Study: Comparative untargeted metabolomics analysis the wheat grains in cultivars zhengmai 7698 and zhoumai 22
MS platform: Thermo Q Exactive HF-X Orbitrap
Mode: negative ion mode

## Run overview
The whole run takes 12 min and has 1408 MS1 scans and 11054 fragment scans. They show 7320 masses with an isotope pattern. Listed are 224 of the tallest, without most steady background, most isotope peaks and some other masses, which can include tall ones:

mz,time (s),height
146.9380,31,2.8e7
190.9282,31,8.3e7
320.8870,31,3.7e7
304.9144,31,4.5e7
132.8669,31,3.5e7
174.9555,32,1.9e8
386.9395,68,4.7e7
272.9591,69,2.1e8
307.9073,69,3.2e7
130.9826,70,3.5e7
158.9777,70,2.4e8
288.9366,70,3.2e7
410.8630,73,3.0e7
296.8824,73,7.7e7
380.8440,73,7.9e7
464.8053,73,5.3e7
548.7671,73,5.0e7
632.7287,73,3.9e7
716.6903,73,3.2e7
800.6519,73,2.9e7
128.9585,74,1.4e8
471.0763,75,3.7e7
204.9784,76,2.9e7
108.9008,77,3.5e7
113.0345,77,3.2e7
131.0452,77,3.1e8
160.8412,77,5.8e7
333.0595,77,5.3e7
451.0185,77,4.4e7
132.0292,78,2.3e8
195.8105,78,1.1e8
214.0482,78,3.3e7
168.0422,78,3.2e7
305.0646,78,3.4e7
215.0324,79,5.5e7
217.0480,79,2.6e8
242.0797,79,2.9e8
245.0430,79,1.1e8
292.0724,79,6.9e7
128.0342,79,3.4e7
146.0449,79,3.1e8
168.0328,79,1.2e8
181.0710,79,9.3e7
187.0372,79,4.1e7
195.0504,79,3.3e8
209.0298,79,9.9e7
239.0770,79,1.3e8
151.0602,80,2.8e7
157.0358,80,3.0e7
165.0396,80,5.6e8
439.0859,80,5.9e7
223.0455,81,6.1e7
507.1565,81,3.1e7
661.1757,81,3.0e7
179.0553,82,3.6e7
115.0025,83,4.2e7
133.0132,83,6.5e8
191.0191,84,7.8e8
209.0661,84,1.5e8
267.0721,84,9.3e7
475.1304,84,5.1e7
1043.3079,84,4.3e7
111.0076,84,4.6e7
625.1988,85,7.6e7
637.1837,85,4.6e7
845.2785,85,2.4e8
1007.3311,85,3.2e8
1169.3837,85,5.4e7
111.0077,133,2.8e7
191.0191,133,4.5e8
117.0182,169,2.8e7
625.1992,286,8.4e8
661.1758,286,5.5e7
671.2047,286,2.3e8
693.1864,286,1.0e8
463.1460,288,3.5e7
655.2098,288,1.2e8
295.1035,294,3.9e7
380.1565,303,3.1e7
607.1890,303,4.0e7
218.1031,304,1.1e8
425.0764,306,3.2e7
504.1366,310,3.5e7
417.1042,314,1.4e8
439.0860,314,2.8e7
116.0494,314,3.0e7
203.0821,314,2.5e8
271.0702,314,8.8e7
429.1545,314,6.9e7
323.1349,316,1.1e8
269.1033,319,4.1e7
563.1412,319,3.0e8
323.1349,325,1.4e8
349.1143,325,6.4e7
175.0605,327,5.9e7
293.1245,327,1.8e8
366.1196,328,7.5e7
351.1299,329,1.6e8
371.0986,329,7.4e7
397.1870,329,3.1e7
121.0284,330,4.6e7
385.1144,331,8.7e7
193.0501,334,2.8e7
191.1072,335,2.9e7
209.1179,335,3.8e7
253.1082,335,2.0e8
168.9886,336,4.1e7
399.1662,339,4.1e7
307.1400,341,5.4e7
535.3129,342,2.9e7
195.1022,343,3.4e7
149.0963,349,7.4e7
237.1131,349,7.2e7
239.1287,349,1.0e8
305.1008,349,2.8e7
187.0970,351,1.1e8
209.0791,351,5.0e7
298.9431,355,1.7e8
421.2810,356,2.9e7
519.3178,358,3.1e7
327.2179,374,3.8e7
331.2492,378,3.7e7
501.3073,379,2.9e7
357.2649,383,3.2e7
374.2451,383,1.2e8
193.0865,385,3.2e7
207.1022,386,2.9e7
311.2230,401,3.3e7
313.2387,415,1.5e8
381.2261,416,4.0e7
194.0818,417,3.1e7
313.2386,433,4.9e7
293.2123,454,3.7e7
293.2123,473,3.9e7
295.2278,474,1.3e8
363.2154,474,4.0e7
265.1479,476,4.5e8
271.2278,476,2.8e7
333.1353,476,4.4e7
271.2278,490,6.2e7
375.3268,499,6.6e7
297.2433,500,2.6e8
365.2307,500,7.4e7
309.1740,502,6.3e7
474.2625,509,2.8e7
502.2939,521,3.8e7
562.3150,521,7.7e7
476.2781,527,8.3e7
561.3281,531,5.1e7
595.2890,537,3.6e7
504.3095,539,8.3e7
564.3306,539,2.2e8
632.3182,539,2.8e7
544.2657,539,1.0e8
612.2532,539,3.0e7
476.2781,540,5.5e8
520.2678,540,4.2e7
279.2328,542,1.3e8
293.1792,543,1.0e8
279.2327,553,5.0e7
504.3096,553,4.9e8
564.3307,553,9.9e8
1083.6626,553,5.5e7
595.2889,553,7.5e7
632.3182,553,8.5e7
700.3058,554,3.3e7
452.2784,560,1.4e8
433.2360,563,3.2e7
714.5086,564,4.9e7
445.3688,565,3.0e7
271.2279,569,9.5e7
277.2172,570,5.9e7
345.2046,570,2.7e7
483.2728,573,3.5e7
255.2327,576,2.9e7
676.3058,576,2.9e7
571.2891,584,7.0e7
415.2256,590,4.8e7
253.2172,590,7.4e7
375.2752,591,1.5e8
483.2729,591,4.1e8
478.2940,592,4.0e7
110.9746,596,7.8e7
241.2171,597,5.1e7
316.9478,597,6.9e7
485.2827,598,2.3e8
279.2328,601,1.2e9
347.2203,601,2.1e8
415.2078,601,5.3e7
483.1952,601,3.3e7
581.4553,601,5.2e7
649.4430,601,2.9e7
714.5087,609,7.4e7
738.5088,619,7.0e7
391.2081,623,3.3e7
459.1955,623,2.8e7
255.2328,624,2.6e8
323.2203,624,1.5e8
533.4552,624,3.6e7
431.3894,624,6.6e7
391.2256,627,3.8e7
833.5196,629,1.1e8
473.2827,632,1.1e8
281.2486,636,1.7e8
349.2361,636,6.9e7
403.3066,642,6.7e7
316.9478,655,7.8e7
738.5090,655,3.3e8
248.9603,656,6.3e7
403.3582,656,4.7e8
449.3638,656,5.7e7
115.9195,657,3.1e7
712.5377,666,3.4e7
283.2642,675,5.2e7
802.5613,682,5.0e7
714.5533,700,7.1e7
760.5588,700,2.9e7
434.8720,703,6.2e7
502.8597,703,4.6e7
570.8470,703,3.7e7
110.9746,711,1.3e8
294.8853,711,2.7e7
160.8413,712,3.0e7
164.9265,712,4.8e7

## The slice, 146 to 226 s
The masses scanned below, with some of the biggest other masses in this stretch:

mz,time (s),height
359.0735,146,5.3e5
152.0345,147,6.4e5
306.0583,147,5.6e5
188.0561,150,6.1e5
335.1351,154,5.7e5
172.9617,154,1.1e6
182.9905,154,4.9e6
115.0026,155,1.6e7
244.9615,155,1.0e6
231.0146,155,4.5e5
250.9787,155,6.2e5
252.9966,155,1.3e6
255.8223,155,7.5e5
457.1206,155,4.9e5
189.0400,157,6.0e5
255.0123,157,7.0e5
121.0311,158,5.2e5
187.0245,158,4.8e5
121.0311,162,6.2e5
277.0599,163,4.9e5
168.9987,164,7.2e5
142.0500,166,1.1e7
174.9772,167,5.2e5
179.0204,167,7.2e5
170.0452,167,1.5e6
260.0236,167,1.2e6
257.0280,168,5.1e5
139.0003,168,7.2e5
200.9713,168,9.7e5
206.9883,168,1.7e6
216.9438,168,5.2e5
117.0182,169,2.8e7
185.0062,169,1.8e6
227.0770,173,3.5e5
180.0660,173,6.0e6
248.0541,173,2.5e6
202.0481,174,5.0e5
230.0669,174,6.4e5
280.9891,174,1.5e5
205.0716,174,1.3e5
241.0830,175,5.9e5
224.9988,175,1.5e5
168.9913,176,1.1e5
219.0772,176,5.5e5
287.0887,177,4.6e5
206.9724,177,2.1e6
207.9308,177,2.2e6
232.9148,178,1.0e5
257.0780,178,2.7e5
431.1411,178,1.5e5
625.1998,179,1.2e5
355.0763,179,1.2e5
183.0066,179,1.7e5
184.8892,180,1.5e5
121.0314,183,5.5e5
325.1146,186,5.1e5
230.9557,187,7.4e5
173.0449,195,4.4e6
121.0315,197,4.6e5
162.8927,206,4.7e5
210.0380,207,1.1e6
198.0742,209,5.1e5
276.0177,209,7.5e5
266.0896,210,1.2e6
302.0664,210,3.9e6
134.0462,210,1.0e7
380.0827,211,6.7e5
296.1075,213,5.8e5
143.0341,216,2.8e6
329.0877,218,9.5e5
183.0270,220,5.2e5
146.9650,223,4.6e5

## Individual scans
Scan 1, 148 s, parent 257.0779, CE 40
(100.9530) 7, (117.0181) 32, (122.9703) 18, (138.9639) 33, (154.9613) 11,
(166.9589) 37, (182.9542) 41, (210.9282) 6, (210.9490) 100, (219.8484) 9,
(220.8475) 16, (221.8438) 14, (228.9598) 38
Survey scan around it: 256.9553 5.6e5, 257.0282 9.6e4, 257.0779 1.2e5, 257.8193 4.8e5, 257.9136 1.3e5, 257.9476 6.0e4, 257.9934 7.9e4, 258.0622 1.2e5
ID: Reads as inorganic or metal-containing ion. The spectrum may be mixed.

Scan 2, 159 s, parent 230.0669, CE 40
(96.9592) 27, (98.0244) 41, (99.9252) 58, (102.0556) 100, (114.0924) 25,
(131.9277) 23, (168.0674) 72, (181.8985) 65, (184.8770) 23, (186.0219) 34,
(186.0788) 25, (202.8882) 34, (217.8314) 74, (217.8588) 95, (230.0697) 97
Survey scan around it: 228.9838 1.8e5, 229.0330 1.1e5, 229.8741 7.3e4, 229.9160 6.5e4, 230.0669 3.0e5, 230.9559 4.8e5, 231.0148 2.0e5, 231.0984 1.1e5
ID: Neutral losses: C5H8O4 to 98.0244.

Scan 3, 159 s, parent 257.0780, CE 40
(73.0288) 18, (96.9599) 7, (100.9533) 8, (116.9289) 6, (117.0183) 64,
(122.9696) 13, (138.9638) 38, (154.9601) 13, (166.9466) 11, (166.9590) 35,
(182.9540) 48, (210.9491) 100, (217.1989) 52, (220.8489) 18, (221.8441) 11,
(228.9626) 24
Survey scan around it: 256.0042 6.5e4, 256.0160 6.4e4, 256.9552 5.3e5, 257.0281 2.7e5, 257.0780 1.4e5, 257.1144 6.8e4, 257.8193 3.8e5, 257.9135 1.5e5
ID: Reads as inorganic or metal-containing ion. A better scan would help confirm this. The spectrum may be mixed.

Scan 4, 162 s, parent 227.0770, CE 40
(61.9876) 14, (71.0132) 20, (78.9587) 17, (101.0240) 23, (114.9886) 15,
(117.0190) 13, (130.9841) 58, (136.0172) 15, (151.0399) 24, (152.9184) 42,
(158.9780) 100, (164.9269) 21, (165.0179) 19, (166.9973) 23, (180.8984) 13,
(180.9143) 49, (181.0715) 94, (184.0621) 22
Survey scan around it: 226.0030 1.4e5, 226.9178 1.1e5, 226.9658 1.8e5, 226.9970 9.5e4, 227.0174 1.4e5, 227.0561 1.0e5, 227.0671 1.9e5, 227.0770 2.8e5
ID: Ion formula C7H15O8-; adduct and structure open. A better scan would help confirm this. Much of the strong signal is not assigned to this ion. The spectrum may be mixed.

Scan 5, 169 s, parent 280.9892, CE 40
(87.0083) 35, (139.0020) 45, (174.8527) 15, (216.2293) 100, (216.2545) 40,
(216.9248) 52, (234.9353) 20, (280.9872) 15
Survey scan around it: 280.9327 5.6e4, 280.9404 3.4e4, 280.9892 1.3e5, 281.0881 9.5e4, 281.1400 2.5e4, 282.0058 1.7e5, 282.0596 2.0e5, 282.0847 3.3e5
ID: Reads as inorganic or metal-containing ion. A better scan would help confirm this. The spectrum may be mixed.

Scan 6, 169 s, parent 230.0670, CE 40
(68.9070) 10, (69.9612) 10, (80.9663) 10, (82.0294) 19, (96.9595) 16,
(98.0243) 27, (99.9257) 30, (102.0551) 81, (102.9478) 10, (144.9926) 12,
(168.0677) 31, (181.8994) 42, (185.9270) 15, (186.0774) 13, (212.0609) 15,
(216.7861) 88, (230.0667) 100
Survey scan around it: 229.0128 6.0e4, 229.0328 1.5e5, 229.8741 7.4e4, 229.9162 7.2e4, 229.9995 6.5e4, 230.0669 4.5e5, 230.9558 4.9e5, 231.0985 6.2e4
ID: Ion formula probably C9H12NO6-.

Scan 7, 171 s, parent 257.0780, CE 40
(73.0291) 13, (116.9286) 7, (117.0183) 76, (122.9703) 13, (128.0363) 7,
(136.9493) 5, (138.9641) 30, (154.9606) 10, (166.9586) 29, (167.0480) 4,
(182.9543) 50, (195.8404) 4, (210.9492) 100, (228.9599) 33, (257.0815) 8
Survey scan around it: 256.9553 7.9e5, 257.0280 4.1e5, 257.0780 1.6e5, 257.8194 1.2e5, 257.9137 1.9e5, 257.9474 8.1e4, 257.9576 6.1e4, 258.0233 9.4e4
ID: Reads as inorganic or metal-containing ion. A better scan would help confirm this. The spectrum may be mixed.

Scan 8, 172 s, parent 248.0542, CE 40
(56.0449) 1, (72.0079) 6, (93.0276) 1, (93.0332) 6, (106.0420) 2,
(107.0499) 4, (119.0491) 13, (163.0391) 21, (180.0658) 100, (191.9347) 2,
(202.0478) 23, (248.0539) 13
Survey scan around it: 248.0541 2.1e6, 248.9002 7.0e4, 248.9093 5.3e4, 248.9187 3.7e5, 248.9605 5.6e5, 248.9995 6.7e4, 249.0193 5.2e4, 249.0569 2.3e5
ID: Ion formula C10H11NNaO5-; adduct and structure open. Likely class: Carboxylic acids and derivatives. Another ion of the same compound would help confirm this.
Peak formulas, by exact mass: 248.0539 C10H11NNaO5- (precursor) | 202.0478 C9H9NNaO3- (loss of CH2O2) | 180.0658 C9H10NO3- (loss of CHNaO2) | 163.0391 C9H7O3- (loss of CH4NNaO2) | 119.0491 C8H7O- | 93.0332 C6H5O- | 72.0079 C2H2NO2-

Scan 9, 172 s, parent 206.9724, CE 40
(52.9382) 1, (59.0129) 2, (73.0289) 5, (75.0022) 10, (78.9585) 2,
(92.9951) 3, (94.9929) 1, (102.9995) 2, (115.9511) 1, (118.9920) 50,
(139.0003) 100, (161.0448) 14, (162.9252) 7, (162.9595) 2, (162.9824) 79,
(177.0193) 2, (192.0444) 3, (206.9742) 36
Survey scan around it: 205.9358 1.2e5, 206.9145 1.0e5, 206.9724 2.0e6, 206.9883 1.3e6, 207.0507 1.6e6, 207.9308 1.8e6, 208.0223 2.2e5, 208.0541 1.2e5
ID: Neutral losses: CO2 to 162.9824. The spectrum may be mixed.

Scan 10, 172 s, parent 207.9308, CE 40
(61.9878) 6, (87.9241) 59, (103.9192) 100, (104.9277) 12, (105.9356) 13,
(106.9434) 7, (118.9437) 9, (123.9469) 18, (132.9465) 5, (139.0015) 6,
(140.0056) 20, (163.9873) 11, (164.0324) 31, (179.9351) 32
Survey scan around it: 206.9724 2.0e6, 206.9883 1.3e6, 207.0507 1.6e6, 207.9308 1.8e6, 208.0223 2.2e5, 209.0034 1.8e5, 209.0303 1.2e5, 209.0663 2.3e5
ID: Reads as inorganic or metal-containing ion.

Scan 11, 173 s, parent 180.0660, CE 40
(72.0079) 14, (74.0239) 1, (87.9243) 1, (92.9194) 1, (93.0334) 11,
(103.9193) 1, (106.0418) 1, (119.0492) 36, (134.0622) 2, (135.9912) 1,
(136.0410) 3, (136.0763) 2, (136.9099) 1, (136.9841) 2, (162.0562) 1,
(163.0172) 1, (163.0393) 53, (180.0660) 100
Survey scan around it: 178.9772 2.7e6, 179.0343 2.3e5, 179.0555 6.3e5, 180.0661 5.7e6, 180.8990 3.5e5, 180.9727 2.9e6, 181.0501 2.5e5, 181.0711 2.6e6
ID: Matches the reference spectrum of Tyrosine. Formula C9H11NO3, ion [M-H]-, structure c1(O)ccc(CC(N)C(=O)O)cc1. The isomer 3-Hydroxyphenylalanine (NC(Cc1cccc(O)c1)C(=O)O) fits about as well. (Organic acids and derivatives / Carboxylic acids and derivatives).
Peak formulas, by exact mass: 180.0660 C9H10NO3- (precursor) | 163.0393 C9H7O3- (loss of NH3) | 136.0763 C8H10NO- (loss of CO2) | 119.0492 C8H7O- (loss of CH3NO2) | 93.0334 C6H5O- (loss of C3H5NO2) | 74.0239 C2H4NO2- | 72.0079 C2H2NO2-

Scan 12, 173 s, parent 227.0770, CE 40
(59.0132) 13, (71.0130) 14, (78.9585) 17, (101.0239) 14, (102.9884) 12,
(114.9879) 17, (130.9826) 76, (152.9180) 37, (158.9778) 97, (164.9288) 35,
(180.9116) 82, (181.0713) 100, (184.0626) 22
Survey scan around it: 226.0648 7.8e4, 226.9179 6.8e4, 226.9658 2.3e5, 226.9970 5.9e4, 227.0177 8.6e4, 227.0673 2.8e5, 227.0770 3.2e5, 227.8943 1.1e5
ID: Ion formula probably C7H15O8-. A better scan would help confirm this. Much of the strong signal is not assigned to this ion. The spectrum may be mixed.

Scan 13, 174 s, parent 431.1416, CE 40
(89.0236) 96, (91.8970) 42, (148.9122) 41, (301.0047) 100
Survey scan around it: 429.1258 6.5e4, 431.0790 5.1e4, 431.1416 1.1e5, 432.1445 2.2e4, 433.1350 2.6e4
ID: Ion formula probably C15H27O14-. A better scan would help confirm this.

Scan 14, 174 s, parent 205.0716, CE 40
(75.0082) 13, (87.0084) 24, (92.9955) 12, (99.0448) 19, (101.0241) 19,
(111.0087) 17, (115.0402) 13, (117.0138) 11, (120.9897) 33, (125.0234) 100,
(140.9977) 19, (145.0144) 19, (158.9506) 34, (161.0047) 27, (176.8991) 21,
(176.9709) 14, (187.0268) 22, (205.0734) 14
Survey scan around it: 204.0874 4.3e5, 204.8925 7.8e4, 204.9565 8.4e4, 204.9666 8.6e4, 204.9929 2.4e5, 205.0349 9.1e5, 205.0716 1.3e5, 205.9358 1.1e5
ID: Ion formula probably C8H13O6-. The spectrum may be mixed.
Peak formulas, by exact mass: 125.0234 C6H5O3- | 115.0402 C5H7O3- (loss of C3H6O3) | 111.0087 C5H3O3- | 101.0241 C4H5O3- | 99.0448 C5H7O2- | 87.0084 C3H3O3- | 75.0082 C2H3O3-

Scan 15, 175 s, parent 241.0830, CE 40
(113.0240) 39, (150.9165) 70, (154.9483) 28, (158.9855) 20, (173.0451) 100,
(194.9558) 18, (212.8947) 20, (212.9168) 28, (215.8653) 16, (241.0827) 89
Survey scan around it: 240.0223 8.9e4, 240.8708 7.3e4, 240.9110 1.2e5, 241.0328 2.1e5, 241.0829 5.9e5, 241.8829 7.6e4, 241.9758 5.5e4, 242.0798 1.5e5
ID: Reads as inorganic or metal-containing ion. A better scan would help confirm this.

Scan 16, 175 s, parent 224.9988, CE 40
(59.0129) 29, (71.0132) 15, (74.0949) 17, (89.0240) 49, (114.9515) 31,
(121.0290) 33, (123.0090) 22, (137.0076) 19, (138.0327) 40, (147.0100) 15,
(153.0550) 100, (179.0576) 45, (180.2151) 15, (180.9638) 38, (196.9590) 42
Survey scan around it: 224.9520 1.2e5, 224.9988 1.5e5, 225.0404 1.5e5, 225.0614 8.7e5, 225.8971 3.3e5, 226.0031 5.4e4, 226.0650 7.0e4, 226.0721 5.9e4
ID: Unassigned. The spectrum may be mixed.

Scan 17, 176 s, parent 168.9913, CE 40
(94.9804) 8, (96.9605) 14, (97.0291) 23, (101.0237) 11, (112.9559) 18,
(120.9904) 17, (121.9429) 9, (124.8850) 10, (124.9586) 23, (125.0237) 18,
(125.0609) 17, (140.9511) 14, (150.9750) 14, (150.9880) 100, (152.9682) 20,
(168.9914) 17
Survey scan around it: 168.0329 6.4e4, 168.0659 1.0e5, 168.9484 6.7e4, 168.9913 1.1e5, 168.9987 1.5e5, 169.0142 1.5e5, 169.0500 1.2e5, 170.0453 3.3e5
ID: Reads as metal adduct ion. The spectrum may be mixed.

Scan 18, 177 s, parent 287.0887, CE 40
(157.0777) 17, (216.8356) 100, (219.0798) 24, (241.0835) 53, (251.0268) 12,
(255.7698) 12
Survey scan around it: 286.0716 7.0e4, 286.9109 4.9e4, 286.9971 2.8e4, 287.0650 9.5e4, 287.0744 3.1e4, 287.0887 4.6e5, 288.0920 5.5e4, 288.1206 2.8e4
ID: Ion formula probably C11H15N2O7-. A better scan would help confirm this. Much of the strong signal is not assigned to this ion.

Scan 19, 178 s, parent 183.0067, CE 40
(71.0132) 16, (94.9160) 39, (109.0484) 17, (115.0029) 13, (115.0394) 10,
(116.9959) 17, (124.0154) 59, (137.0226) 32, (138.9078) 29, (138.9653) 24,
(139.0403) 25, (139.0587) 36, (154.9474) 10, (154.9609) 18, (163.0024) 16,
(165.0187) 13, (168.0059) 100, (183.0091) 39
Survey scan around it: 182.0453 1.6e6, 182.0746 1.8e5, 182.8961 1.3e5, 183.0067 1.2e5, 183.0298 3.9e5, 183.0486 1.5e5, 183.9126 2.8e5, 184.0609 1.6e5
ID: Unassigned. The spectrum may be mixed.

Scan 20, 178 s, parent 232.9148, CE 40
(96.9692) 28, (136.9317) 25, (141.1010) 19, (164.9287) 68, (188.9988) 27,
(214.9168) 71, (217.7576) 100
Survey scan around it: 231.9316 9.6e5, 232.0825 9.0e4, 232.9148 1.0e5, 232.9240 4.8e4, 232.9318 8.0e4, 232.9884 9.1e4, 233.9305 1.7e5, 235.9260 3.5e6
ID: Reads as inorganic or metal-containing ion. A better scan would help confirm this. The spectrum may be mixed.

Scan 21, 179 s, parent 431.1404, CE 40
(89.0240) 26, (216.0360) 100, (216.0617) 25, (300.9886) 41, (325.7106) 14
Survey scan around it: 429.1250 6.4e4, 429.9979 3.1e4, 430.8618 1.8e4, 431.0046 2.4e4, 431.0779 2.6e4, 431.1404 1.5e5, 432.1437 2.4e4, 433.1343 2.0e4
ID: Ion formula probably C15H27O14-. A better scan would help confirm this. Much of the strong signal is not assigned to this ion.

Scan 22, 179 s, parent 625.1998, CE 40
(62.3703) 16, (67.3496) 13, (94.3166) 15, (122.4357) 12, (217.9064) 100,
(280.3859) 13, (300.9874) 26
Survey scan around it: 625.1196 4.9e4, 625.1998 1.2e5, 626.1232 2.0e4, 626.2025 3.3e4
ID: Ion formula probably C25H37O18-. A better scan would help confirm this. Much of the strong signal is not assigned to this ion.

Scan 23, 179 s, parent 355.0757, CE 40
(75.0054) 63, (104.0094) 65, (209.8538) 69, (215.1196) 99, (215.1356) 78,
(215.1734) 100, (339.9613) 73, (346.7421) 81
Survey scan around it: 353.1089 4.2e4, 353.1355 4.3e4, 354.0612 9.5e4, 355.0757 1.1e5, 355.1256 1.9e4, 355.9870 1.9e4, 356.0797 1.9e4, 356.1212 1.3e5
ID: Ion formula probably C12H16N2NaO9-. Another ion of the same compound would help confirm this. Much of the strong signal is not assigned to this ion.

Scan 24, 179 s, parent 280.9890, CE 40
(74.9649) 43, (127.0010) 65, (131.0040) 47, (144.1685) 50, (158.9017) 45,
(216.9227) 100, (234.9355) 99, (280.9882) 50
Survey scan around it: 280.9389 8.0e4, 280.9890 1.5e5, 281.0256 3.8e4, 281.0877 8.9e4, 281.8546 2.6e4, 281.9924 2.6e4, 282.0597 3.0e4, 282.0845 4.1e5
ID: Reads as inorganic or metal-containing ion. The spectrum may be mixed.

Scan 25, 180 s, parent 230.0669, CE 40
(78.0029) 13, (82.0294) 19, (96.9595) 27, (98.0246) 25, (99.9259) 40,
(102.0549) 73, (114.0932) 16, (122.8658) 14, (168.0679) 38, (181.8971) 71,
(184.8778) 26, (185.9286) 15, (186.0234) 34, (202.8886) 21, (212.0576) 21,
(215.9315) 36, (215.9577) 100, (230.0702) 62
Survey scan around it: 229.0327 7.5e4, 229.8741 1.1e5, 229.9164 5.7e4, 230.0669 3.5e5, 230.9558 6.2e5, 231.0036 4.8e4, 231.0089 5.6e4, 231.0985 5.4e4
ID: Not annotated. The spectrum may be mixed.

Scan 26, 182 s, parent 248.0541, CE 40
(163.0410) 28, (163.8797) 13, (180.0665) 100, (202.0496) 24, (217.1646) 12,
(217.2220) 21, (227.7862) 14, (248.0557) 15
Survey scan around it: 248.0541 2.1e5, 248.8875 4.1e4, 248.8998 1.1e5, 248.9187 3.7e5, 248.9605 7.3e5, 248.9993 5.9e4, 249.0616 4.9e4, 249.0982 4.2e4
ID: Elutes with scan 11, and together they fit one molecule, C9H11NO3, as [M-H]- there and [M-H+HCOONa]- here. So this ion is probably C10H11NNaO5-.

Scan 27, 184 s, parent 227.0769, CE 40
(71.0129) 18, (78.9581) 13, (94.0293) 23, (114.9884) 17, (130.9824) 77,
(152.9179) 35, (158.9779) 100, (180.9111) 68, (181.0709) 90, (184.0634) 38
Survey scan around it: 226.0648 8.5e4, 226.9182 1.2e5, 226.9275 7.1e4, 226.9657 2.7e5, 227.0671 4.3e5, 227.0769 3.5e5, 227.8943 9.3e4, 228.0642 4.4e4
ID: Ion formula probably C7H15O8-. Another ion of the same compound would help confirm this. Much of the strong signal is not assigned to this ion. The spectrum may be mixed.

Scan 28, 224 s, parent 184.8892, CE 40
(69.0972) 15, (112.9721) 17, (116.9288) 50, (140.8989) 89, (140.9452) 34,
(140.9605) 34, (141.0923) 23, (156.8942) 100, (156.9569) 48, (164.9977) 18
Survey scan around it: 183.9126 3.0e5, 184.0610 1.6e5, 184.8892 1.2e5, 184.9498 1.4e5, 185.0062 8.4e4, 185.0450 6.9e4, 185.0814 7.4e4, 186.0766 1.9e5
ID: Reads as inorganic or metal-containing ion. The spectrum may be mixed.

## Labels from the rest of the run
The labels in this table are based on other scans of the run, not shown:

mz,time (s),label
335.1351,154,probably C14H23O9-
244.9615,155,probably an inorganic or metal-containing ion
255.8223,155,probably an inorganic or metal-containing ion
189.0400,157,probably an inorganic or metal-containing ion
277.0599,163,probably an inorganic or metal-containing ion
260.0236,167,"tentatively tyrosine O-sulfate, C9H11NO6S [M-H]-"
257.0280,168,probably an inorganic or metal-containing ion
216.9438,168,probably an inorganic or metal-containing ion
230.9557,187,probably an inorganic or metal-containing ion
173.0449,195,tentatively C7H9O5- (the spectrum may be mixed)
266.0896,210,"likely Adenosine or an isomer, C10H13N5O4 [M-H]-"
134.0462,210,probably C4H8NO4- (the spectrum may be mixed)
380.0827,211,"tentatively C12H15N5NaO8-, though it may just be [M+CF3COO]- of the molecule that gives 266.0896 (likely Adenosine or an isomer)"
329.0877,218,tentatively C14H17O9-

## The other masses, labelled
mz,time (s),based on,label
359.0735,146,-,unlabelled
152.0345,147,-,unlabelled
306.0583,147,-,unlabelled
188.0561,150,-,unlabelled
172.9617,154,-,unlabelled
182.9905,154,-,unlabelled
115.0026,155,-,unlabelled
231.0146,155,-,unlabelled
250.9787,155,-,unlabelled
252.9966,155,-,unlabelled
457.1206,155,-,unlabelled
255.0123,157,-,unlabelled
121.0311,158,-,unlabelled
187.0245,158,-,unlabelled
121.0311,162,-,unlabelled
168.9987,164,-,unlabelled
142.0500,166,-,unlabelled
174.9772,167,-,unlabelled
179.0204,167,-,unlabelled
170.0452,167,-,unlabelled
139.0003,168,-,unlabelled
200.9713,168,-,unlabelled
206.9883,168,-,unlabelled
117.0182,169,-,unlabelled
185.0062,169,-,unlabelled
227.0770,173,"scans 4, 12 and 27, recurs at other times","probably C7H15O8- (the spectrum may be mixed) (perhaps background, or a peak's tail)"
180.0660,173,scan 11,"putatively Tyrosine or an isomer, C9H11NO3 [M-H]-"
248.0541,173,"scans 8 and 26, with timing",probably [M-H+HCOONa]- of the molecule that gives 180.0660 (putatively Tyrosine or an isomer)
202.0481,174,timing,probably [M+Na-2H]- of the molecule that gives 180.0660 (putatively Tyrosine or an isomer)
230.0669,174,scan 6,tentatively C9H12NO6-
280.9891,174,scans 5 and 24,probably an inorganic or metal-containing ion
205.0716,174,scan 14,tentatively C8H13O6- (the spectrum may be mixed)
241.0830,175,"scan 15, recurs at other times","probably an inorganic or metal-containing ion (perhaps background, or a peak's tail)"
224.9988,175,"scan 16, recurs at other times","unlabelled (perhaps background, or a peak's tail)"
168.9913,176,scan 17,probably a metal adduct ion
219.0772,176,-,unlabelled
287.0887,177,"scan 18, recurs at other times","tentatively C11H15N2O7- (the spectrum may be mixed) (perhaps background, or a peak's tail)"
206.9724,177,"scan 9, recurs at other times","unlabelled (perhaps background, or a peak's tail)"
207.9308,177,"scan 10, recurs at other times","probably an inorganic or metal-containing ion (perhaps background, or a peak's tail)"
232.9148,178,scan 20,probably an inorganic or metal-containing ion
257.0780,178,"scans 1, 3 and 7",probably an inorganic or metal-containing ion
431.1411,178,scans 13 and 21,tentatively C15H27O14-
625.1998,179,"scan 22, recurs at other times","tentatively C25H37O18- (the spectrum may be mixed) (perhaps background, or a peak's tail)"
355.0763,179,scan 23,tentatively C12H16N2NaO9- (the spectrum may be mixed)
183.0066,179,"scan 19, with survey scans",probably an isotope peak of 181.0108
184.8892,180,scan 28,probably an inorganic or metal-containing ion
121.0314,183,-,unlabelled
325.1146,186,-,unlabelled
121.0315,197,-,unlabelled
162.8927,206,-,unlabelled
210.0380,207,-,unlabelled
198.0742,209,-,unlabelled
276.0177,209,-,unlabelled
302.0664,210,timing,probably [M+Cl]- of the molecule that gives 266.0896 (likely Adenosine or an isomer)
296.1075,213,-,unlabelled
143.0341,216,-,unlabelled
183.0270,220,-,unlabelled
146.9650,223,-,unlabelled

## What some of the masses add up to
- At 173 s, 3 masses probably come from one molecule, putatively Tyrosine or an isomer (C9H11NO3): 180.0660 [M-H]-, 202.0481 [M+Na-2H]- and 248.0541 [M-H+HCOONa]-.
- At 210 s, 2 masses probably come from one molecule, likely Adenosine or an isomer (C10H13N5O4): 266.0896 [M-H]- and 302.0664 [M+Cl]-.